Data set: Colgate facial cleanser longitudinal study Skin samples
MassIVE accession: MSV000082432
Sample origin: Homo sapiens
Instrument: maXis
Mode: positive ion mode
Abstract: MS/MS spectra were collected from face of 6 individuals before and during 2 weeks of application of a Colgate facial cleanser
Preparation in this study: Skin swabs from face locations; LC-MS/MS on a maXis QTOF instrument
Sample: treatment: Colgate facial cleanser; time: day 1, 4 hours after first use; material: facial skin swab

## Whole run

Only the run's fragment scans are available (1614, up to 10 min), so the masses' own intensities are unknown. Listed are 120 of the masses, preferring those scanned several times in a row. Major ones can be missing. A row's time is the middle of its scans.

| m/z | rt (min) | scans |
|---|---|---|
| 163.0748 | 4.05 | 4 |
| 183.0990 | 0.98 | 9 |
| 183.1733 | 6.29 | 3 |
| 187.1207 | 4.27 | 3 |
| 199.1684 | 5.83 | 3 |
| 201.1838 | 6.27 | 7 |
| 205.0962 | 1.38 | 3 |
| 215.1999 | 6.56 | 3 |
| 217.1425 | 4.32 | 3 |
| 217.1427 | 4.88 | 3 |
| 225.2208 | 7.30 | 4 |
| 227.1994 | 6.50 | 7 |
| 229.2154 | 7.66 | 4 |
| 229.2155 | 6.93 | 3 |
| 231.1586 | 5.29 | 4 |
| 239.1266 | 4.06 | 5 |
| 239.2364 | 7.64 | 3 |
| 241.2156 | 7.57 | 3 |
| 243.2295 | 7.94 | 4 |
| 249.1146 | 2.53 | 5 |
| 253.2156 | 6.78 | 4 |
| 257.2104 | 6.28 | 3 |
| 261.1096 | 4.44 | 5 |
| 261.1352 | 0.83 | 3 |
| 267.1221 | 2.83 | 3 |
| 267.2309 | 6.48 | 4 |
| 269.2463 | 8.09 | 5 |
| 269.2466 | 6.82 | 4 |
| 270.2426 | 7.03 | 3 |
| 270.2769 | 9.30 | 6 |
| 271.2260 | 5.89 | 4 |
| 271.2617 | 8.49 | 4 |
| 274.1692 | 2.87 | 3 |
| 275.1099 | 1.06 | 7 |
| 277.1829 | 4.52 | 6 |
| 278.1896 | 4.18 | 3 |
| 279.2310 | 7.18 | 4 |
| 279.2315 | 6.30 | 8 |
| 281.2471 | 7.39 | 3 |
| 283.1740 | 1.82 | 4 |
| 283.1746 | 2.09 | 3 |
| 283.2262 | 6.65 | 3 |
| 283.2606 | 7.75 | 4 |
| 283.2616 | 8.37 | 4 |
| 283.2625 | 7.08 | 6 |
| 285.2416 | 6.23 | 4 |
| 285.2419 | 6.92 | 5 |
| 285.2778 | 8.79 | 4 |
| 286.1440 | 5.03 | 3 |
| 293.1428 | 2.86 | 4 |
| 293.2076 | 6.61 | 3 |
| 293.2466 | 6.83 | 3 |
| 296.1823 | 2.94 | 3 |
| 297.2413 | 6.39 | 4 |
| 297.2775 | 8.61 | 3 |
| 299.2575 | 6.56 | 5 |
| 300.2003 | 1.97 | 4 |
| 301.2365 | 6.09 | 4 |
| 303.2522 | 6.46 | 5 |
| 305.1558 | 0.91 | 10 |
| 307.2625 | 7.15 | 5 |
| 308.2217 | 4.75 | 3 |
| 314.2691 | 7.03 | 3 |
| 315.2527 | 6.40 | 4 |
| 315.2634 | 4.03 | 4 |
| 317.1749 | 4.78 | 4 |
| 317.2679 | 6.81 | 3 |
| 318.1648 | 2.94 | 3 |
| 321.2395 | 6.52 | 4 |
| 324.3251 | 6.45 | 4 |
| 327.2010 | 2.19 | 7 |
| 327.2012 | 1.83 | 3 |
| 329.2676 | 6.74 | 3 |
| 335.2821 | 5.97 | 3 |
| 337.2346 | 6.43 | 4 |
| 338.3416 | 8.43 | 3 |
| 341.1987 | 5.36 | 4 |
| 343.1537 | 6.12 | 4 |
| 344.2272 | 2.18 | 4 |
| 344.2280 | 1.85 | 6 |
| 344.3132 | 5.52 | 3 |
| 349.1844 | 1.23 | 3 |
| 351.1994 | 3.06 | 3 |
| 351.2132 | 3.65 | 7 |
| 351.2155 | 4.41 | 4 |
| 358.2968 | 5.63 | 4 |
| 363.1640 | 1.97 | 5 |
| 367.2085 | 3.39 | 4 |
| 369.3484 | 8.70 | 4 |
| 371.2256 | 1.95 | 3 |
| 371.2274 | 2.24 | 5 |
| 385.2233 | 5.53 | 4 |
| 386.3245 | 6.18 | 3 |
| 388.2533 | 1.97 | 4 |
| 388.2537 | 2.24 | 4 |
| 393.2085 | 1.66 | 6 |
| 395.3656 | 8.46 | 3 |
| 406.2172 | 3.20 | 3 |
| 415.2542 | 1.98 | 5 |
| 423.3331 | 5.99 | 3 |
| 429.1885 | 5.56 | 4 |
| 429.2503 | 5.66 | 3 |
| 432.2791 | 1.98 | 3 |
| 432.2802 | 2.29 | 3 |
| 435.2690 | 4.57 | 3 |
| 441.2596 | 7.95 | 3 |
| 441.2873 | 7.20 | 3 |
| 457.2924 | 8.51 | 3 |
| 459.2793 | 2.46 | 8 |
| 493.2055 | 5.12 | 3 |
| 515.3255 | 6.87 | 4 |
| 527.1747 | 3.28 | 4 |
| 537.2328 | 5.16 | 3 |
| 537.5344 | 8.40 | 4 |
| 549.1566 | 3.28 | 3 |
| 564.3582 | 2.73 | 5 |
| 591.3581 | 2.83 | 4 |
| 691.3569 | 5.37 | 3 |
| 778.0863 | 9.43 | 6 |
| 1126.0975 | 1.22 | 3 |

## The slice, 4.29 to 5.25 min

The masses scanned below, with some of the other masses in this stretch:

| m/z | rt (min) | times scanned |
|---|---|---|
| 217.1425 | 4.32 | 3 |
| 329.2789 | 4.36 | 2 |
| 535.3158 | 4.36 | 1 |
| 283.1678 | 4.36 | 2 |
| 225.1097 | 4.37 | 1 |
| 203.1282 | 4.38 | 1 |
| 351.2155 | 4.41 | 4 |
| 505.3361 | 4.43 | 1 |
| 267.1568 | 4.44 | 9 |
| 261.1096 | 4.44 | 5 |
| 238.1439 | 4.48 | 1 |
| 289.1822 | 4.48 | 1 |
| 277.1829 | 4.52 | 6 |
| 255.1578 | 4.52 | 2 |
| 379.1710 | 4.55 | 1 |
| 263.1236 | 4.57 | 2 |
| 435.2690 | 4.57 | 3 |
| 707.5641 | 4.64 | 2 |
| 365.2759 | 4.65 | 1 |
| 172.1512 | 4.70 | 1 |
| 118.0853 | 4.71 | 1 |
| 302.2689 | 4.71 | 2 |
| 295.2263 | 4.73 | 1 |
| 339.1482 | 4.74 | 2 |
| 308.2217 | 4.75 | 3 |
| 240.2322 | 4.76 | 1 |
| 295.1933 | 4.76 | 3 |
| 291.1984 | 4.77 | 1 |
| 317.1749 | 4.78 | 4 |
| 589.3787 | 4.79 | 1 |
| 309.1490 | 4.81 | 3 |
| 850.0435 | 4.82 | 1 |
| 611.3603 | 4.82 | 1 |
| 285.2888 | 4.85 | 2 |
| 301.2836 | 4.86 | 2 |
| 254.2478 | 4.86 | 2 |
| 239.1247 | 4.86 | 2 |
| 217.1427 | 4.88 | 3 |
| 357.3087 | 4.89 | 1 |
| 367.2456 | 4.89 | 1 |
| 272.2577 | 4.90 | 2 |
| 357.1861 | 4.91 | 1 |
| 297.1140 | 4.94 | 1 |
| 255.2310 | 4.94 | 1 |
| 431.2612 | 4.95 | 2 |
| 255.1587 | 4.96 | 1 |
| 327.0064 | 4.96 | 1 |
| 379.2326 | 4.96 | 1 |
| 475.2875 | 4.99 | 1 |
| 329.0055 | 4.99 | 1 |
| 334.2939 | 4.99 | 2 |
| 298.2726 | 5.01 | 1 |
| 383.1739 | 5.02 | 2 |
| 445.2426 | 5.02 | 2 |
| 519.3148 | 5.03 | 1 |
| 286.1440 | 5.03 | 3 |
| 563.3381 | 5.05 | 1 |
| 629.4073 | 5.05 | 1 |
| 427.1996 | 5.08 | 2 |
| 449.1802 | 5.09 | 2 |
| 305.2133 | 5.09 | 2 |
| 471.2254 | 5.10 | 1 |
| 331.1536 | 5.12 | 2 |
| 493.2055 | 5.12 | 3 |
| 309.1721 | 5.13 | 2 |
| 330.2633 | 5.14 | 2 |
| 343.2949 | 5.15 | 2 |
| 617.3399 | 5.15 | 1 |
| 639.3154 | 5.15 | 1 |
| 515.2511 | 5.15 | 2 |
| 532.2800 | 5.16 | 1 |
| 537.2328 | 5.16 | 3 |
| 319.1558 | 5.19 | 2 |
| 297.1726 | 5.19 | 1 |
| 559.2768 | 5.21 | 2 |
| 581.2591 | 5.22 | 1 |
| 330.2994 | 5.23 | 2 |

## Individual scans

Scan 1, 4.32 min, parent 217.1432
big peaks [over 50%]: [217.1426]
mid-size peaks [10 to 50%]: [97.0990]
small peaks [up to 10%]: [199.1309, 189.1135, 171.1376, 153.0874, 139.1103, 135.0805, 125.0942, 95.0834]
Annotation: The ion is C11H21O4+. A better scan would help confirm this.

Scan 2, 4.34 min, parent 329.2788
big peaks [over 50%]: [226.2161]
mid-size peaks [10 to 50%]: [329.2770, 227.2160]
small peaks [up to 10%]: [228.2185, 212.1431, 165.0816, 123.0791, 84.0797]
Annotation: Ion C18H37N2O3+, likely [M+H]+ of C18H36N2O3; structure open. A better scan would help confirm this. Confidence 0.75.
Peak formulas, by exact mass: 226.2161 = C14H28NO+ (loss of C4H9NO2); 329.2770 = C18H37N2O3+ precursor

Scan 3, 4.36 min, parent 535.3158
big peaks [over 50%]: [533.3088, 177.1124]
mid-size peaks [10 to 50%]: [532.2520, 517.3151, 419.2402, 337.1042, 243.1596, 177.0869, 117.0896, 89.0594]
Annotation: Small ions: 89.0594 C4H9O2+.

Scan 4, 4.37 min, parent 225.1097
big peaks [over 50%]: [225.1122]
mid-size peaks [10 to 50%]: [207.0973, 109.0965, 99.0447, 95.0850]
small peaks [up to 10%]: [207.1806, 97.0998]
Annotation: Small ions: 99.0447 C5H7O2+, 97.0998 C7H13+.

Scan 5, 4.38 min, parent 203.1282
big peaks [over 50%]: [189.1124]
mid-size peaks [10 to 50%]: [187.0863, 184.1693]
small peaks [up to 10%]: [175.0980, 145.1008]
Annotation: Ion formula probably C10H19O4+. Possibly formed in the source. Confidence 0.76.
Peak formulas, by exact mass: 189.1124 = C9H17O4+ (loss of CH2)

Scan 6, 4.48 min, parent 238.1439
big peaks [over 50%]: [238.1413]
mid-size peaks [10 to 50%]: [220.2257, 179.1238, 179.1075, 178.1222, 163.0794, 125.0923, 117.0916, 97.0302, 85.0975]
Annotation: Ion formula probably C13H20NO3+.

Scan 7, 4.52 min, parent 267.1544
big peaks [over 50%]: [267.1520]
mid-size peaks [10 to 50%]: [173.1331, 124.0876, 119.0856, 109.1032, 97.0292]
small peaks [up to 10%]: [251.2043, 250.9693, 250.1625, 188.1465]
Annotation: Small ions: 173.1331 C13H17+, 119.0856 C9H11+.

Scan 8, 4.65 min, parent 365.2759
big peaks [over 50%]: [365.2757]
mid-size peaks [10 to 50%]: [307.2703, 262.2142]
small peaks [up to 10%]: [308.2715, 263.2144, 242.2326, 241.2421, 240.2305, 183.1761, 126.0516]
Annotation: Lauramidopropyl betaine, CCCCCCCCCCCC(=O)NCCC[N+](C)(C)CC(=O)[O-] or a close isomer (C19H38N2O3, [M+Na]+). Confidence 0.91. Likely class: Carboxylic acids and derivatives.
Peak formulas, by exact mass: 126.0516 = C4H9NNaO2+; 240.2305 = C15H30NO+ (loss of C4H8NNaO2); 307.2703 = C17H36N2NaO+ (loss of C2H2O2); 365.2757 = C19H38N2NaO3+ precursor

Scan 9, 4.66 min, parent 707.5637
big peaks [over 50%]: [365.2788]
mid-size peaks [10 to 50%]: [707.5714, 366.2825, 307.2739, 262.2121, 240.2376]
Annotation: Elutes with scan 8, and together they fit one molecule, C19H38N2O3, as [M+Na]+ there and [2M+Na]+ here. So this ion is probably C38H76N4NaO6+.

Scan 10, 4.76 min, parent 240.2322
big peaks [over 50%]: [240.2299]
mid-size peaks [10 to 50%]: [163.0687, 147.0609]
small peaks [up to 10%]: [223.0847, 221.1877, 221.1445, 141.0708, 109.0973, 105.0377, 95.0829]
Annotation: Ion formula probably C15H30NO+. A better scan would help confirm this.

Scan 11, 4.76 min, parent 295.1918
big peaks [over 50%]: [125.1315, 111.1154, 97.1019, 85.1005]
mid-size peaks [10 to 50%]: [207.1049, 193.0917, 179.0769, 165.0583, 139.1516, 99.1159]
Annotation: Ion formula probably C14H31O4S+. A better scan would help confirm this. Confidence 0.84.
Structure candidates for C14H30O4S [M+H]+, most likely first: sodium-tetradecyl-sulfate, CCCCC(CC)CCC(CC(C)C)OS(=O)(=O)O 0.17; 9-hydroxytetradecane-5-sulfonic acid, CCCCCC(O)CCCC(CCCC)S(=O)(=O)O 0.06; 7-hydroxytetradecane-5-sulfonic acid, CCCCCCCC(O)CC(CCCC)S(=O)(=O)O 0.05; 8-hydroxytetradecane-3-sulfonic acid, CCCCCCC(O)CCCCC(CC)S(=O)(=O)O 0.04; 7-hydroxytetradecane-3-sulfonic acid, CCCCCCCC(O)CCCC(CC)S(=O)(=O)O 0.04; none of these 0.64
Peak formulas, by exact mass: 85.1005 = C6H13+; 97.1019 = C7H13+; 99.1159 = C7H15+ (loss of C7H16O4S); 111.1154 = C8H15+; 125.1315 = C9H17+; 165.0583 = C6H13O3S+ (loss of C8H18O); 207.1049 = C9H19O3S+ (loss of C5H12O)

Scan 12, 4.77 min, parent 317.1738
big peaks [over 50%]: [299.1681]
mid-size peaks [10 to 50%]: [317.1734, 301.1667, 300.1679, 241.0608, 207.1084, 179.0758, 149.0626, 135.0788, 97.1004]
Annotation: The ion is C19H25O4+. A better scan would help confirm this. Some main peaks are unassigned, so the spectrum may be mixed.

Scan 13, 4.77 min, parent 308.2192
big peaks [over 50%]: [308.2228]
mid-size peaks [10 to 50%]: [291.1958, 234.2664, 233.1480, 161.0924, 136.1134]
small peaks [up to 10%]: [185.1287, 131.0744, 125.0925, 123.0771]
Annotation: Ion formula probably C18H30NO3+. A better scan would help confirm this.

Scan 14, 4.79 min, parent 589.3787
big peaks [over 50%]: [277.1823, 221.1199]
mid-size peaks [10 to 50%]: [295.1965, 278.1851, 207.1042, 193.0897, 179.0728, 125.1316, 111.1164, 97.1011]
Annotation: The ion is C28H61O8S2+. Confidence 0.96.
Peak formulas, by exact mass: 97.1011 = C7H13+; 111.1164 = C8H15+; 125.1316 = C9H17+; 179.0728 = C7H15O3S+; 193.0897 = C8H17O3S+; 207.1042 = C9H19O3S+; 221.1199 = C10H21O3S+; 277.1823 = C14H29O3S+

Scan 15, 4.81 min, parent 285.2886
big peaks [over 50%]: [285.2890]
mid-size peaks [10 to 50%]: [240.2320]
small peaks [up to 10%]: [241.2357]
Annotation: Likely N-[3-(Dimethylamino)propyl]dodecanamide, CCCCCCCCCCCC(=O)NCCCN(C)C or a close isomer (C17H36N2O, [M+H]+). Confidence 0.90. Likely class: Fatty Acyls.
Peak formulas, by exact mass: 240.2320 = C15H30NO+ (loss of C2H7N); 285.2890 = C17H37N2O+ precursor

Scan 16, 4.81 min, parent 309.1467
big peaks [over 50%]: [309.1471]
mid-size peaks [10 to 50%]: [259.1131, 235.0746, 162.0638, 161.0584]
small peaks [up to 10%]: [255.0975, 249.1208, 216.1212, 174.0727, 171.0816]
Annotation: Ion formula probably C20H21O3+. A better scan would help confirm this.

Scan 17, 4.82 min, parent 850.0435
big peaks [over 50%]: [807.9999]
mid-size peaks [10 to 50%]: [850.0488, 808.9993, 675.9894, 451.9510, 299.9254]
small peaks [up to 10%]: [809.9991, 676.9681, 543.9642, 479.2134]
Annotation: Precursor loses C3H6 to 807.9999.

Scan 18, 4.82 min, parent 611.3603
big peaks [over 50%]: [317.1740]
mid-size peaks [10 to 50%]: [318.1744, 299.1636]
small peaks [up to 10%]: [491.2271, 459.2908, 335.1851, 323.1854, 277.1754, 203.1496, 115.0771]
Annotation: Ion formula probably C28H60NaO8S2+.

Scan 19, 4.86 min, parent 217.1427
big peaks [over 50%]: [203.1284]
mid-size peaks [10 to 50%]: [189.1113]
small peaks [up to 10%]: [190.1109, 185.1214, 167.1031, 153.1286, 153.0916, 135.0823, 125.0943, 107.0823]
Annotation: Tentatively 10-Methoxy-10-oxodecanoic acid, COC(=O)CCCCCCCCC(=O)O or a related isomer (C11H20O4, [M+H]+). A better scan would help confirm this. Confidence 0.61.
Peak formulas, by exact mass: 153.0916 = C9H13O2+; 189.1113 = C9H17O4+ (loss of C2H4); 203.1284 = C10H19O4+ (loss of CH2)

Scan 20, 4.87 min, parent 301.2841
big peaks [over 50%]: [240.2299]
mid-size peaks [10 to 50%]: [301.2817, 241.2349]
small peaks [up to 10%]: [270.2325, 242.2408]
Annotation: Ion C17H37N2O2+, likely [M+H]+ of C17H36N2O2; structure open. A better scan would help confirm this. Confidence 0.90.
Structure candidates for C17H36N2O2 [M+H]+, most likely first: lauramidopropyl dimethylamine oxide, CCCCCCCCCCCC(=O)NCCC[N+](C)(C)[O-] 0.45; none of these 0.55
Peak formulas, by exact mass: 240.2299 = C15H30NO+ (loss of C2H7NO); 301.2817 = C17H37N2O2+ precursor

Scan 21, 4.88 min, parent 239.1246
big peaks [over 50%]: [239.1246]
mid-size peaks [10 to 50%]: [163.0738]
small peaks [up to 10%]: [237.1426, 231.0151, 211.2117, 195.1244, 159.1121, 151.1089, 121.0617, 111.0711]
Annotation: Elutes with scan 19, and together they fit one molecule, C11H20O4, as [M+H]+ there and [M+Na]+ here. That would make the ion C11H20NaO4+.
Peak formulas, by exact mass: 121.0617 = C6H10NaO+ (loss of C5H10O3); 151.1089 = C8H16NaO+ (loss of C3H4O3); 239.1246 = C11H20NaO4+ precursor

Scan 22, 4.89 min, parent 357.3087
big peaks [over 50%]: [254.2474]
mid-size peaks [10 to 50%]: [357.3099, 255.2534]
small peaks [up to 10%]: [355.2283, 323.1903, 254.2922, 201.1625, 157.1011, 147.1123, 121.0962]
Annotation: Ion C20H41N2O3+, likely [M+H]+ of C20H40N2O3; structure open. A better scan would help confirm this. Confidence 0.72.
Structure candidates for C20H40N2O3 [M+H]+, most likely first: carboxymethyl-dimethyl-[3-(tridecanoylamino)propyl]azanium, CCCCCCCCCCCCC(=O)NCCC[N+](C)(C)CC(=O)[O-] 0.16; CCCCCCCCCCCCCC(=O)NCC[N+](C)(C)CC(=O)[O-] (in silico) 0.05; none of these 0.79
Peak formulas, by exact mass: 147.1123 = C6H15N2O2+; 157.1011 = C12H13+; 254.2474 = C16H32NO+ (loss of C4H9NO2); 357.3099 = C20H41N2O3+ precursor

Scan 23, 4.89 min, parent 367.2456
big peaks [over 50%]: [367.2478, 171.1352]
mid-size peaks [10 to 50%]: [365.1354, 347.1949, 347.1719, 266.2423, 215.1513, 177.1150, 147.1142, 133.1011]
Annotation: Ion formula probably C21H35O5+. A better scan would help confirm this. Some main peaks are unassigned, so the spectrum may be mixed.

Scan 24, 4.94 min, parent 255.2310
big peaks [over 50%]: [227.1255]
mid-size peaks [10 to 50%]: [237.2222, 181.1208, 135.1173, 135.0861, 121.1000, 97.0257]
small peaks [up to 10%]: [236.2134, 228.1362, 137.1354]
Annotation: Ion C16H31O2+, likely [M+H]+ of C16H30O2; structure open.

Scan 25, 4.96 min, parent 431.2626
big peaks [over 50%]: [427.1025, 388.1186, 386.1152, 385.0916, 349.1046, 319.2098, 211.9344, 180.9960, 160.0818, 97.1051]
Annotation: The ion is C20H40NaO8+. This ion alone may not settle the call.

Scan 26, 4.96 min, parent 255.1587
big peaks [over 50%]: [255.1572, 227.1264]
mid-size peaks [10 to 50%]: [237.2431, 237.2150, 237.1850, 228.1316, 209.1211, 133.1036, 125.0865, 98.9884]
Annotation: Ion formula probably C14H23O4+. A better scan would help confirm this.

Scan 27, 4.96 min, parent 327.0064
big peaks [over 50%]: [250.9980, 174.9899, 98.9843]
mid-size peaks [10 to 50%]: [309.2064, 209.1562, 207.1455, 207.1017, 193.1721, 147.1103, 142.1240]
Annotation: The ion is C9H19Cl3O4P+. Some main peaks are unassigned, so the spectrum may be mixed.

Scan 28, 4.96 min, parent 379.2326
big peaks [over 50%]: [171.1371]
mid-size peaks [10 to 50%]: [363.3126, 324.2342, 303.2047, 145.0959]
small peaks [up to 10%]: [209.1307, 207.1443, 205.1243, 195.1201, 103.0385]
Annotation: Ion formula probably C18H35O8+. This ion alone may not settle the call. Confidence 0.78.
Peak formulas, by exact mass: 103.0385 = C4H7O3+; 171.1371 = C10H19O2+

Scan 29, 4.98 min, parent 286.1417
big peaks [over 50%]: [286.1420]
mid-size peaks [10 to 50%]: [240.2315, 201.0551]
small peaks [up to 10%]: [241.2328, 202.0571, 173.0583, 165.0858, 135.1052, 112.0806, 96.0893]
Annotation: The ion is C17H20NO3+.

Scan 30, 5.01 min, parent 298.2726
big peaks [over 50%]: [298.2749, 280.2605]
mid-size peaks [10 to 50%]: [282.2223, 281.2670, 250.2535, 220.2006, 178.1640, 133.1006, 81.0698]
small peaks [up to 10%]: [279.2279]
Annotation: Ion C18H36NO2+, likely [M+H]+ of C18H35NO2; structure open.

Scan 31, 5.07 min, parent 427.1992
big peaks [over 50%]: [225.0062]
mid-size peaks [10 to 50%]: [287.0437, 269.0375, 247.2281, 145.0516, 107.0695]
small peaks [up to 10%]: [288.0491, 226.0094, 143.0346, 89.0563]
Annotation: Ion C18H35O9S+, likely [M+H]+ of C18H34O9S; structure open. Confidence 0.96. Likely class: Fatty Acyls.
Structure candidates for C18H34O9S [M+H]+, most likely first: CCCCCCCCCCOCCOCCOC(=O)CC(C(=O)O)S(=O)(=O)O (in silico) 0.09; CCCCCCCCCCOCCOCCOC(=O)C(CC(=O)O)S(=O)(=O)O (in silico) 0.09; none of these 0.82
Peak formulas, by exact mass: 107.0695 = C4H11O3+; 143.0346 = C6H7O4+; 225.0062 = C6H9O7S+; 247.2281 = C14H31O3+ (loss of C4H4O6S); 287.0437 = C8H15O9S+ (loss of C10H20)

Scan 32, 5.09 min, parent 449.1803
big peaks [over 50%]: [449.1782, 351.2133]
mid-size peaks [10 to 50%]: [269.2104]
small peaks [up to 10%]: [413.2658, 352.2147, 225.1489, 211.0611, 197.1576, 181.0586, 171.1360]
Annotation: Appears at about the same time as scan 31, and together they fit one molecule, C18H34O9S, as [M+H]+ there and [M+Na]+ here. That would make the ion C18H34NaO9S+.
Peak formulas, by exact mass: 211.0611 = C10H11O5+; 225.1489 = C13H21O3+; 351.2133 = C18H32NaO5+ (loss of H2O4S); 449.1782 = C18H34NaO9S+ precursor

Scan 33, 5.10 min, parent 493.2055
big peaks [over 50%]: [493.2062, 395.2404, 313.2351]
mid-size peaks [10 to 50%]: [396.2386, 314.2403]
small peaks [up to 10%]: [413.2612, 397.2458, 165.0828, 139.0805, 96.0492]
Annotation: Ion C20H38NaO10S+, likely [M+Na]+ of C20H38O10S; structure open. A better scan would help confirm this. Confidence 0.91.
Peak formulas, by exact mass: 395.2404 = C20H36NaO6+ (loss of H2O4S); 493.2062 = C20H38NaO10S+ precursor

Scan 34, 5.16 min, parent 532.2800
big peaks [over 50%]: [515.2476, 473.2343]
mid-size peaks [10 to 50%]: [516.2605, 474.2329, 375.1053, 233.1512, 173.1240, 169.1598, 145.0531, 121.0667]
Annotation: Ion formula probably C22H46NO11S+. This ion alone may not settle the call. Confidence 0.67.
Peak formulas, by exact mass: 121.0667 = C5H13OS+; 169.1598 = C11H21O+; 474.2329 = C19H40NO10S+ (loss of C3H6O); 515.2476 = C22H43O11S+ (loss of NH3)

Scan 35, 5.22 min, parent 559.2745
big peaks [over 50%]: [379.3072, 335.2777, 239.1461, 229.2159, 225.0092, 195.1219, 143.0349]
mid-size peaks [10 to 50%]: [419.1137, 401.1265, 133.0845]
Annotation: Ion C24H47O12S+, likely [M+H]+ of C24H46O12S; structure open. A better scan would help confirm this. Confidence 0.87.
Structure candidates for C24H46O12S [M+H]+, most likely first: CCCCCCCCCCOCCOCCOCCOCCOCCOC(=O)CC(C(=O)O)S(=O)(=O)O (in silico) 0.08; CCCCCCCCCCOCCOCCOCCOCCOCCOC(=O)C(CC(=O)O)S(=O)(=O)O (in silico) 0.04; none of these 0.88
Peak formulas, by exact mass: 133.0845 = C6H13O3+; 143.0349 = C6H7O4+; 195.1219 = C8H19O5+; 229.2159 = C14H29O2+; 239.1461 = C14H23OS+; 379.3072 = C20H43O6+ (loss of C4H4O6S)

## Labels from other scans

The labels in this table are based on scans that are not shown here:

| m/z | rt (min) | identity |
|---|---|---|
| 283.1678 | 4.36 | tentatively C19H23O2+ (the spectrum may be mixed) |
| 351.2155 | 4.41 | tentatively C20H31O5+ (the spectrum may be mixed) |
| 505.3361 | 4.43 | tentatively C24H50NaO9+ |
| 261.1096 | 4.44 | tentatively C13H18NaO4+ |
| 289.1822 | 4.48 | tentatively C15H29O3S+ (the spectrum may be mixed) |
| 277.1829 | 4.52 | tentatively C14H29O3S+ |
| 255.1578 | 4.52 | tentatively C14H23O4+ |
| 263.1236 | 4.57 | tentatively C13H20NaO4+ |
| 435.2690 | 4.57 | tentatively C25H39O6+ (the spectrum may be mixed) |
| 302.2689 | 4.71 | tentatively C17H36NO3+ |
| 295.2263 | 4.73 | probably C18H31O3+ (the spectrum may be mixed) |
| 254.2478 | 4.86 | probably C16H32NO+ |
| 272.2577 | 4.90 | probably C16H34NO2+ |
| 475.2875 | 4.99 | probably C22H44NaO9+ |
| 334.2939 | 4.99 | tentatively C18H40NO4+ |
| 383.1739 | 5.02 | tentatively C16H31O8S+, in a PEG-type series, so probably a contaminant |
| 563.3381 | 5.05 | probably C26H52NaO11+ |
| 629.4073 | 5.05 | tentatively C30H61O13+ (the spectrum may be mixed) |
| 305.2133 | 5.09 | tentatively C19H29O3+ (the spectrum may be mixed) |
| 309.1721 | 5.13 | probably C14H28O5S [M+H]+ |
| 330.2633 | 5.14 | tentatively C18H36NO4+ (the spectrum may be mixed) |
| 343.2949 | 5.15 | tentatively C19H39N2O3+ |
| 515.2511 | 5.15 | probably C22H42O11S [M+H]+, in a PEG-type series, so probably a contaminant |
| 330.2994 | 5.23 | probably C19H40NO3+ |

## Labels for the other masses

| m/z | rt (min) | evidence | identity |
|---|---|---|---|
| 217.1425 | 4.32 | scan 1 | probably C11H21O4+ |
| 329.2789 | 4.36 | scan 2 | probably C18H36N2O3 [M+H]+ |
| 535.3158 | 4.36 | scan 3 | unknown |
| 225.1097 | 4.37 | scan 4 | unknown |
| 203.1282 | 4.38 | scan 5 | tentatively C10H19O4+ |
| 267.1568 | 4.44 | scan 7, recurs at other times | unknown (perhaps background, or a peak's tail) |
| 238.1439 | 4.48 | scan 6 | tentatively C13H20NO3+ |
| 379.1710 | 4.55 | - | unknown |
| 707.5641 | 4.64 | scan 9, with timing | probably [2M+Na]+ of the molecule that gives 365.2759 (Lauramidopropyl betaine or an isomer), usually a lab contaminant |
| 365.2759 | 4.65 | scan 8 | Lauramidopropyl betaine or an isomer, C19H38N2O3 [M+Na]+, usually a lab contaminant |
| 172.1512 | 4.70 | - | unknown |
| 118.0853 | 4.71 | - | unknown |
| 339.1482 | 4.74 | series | probably a PEG-type polymer or detergent, in a series 44.026 Da apart in neutral mass |
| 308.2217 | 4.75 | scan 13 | tentatively C18H30NO3+ |
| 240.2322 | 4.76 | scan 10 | tentatively C15H30NO+ |
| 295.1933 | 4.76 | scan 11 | tentatively C14H31O4S+ |
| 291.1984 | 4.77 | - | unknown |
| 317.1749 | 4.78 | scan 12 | probably C19H25O4+ (the spectrum may be mixed) |
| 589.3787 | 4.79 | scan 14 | C28H61O8S2+ |
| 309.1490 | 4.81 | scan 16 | tentatively C20H21O3+ |
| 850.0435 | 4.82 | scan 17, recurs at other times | unknown (perhaps background, or a peak's tail) |
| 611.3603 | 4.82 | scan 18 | tentatively C28H60NaO8S2+ |
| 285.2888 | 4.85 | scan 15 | likely N-[3-(Dimethylamino)propyl]dodecanamide or an isomer, C17H36N2O [M+H]+, usually a lab contaminant |
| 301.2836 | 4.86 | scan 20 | probably C17H36N2O2 [M+H]+ |
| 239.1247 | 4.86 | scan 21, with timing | probably [M+Na]+ of the molecule that gives 217.1427 (tentatively 10-Methoxy-10-oxodecanoic acid or an isomer), usually a lab contaminant |
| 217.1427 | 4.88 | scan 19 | tentatively 10-Methoxy-10-oxodecanoic acid or an isomer, C11H20O4 [M+H]+, usually a lab contaminant |
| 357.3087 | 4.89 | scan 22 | probably C20H40N2O3 [M+H]+ |
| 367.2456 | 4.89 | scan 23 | tentatively C21H35O5+ (the spectrum may be mixed) |
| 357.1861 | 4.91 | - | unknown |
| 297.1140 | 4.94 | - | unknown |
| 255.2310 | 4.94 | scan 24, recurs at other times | probably C16H30O2 [M+H]+ (perhaps background, or a peak's tail) |
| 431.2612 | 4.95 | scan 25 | probably C20H40NaO8+ |
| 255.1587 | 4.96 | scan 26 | tentatively C14H23O4+ |
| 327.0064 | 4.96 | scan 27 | probably C9H19Cl3O4P+ (the spectrum may be mixed) |
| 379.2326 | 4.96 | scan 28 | tentatively C18H35O8+ |
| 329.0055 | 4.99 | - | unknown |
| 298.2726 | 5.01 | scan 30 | probably C18H35NO2 [M+H]+ |
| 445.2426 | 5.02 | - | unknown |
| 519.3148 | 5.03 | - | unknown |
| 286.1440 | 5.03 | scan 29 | probably C17H20NO3+ |
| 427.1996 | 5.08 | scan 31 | probably C18H34O9S [M+H]+, in a PEG-type series, so probably a contaminant |
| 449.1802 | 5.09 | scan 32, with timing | probably [M+Na]+ of the molecule that gives 427.1996 (C18H34O9S), in a PEG-type series, so probably a contaminant |
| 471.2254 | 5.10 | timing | probably [M+H]+ of the molecule that gives 493.2055 (C20H38O10S) |
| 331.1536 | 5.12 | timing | probably [M+Na]+ of the molecule that gives 309.1721 (C14H28O5S) |
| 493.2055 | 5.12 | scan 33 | probably C20H38O10S [M+Na]+ |
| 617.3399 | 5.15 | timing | probably [2M+H]+ of the molecule that gives 309.1721 (C14H28O5S) |
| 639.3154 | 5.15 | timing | probably [2M+Na]+ of the molecule that gives 309.1721 (C14H28O5S) |
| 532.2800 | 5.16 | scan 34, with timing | probably [M+NH4]+ of the molecule that gives 515.2511 (C22H42O11S), in a PEG-type series, so probably a contaminant |
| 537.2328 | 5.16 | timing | probably [M+Na]+ of the molecule that gives 515.2511 (C22H42O11S), in a PEG-type series, so probably a contaminant |
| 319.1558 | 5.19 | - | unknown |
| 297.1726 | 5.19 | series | probably a PEG-type polymer or detergent, in a series 44.026 Da apart in neutral mass |
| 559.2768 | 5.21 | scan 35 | probably C24H46O12S [M+H]+, in a PEG-type series, so probably a contaminant |
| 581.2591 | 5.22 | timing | probably [M+Na]+ of the molecule that gives 559.2768 (C24H46O12S), in a PEG-type series, so probably a contaminant |

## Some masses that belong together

- At 4.65 min, 2 masses probably come from one molecule, Lauramidopropyl betaine or an isomer (C19H38N2O3), usually a lab contaminant: 365.2759 [M+Na]+ and 707.5641 [2M+Na]+.
- At 4.88 min, 2 masses probably come from one molecule, tentatively 10-Methoxy-10-oxodecanoic acid or an isomer (C11H20O4), usually a lab contaminant: 217.1427 [M+H]+ and 239.1247 [M+Na]+.
- At 5.08 min, 2 masses probably come from one molecule, C18H34O9S, in a PEG-type series, so probably a contaminant: 427.1996 [M+H]+ and 449.1802 [M+Na]+.
- At 5.12 min, 2 masses probably come from one molecule, C20H38O10S: 493.2055 [M+Na]+ and 471.2254 [M+H]+.
- At 5.13 min, 4 masses probably come from one molecule, C14H28O5S: 309.1721 [M+H]+, 331.1536 [M+Na]+, 617.3399 [2M+H]+ and 639.3154 [2M+Na]+.
- At 5.15 min, 3 masses probably come from one molecule, C22H42O11S, in a PEG-type series, so probably a contaminant: 515.2511 [M+H]+, 537.2328 [M+Na]+ and 532.2800 [M+NH4]+.
- At 5.21 min, 2 masses probably come from one molecule, C24H46O12S, in a PEG-type series, so probably a contaminant: 559.2768 [M+H]+ and 581.2591 [M+Na]+.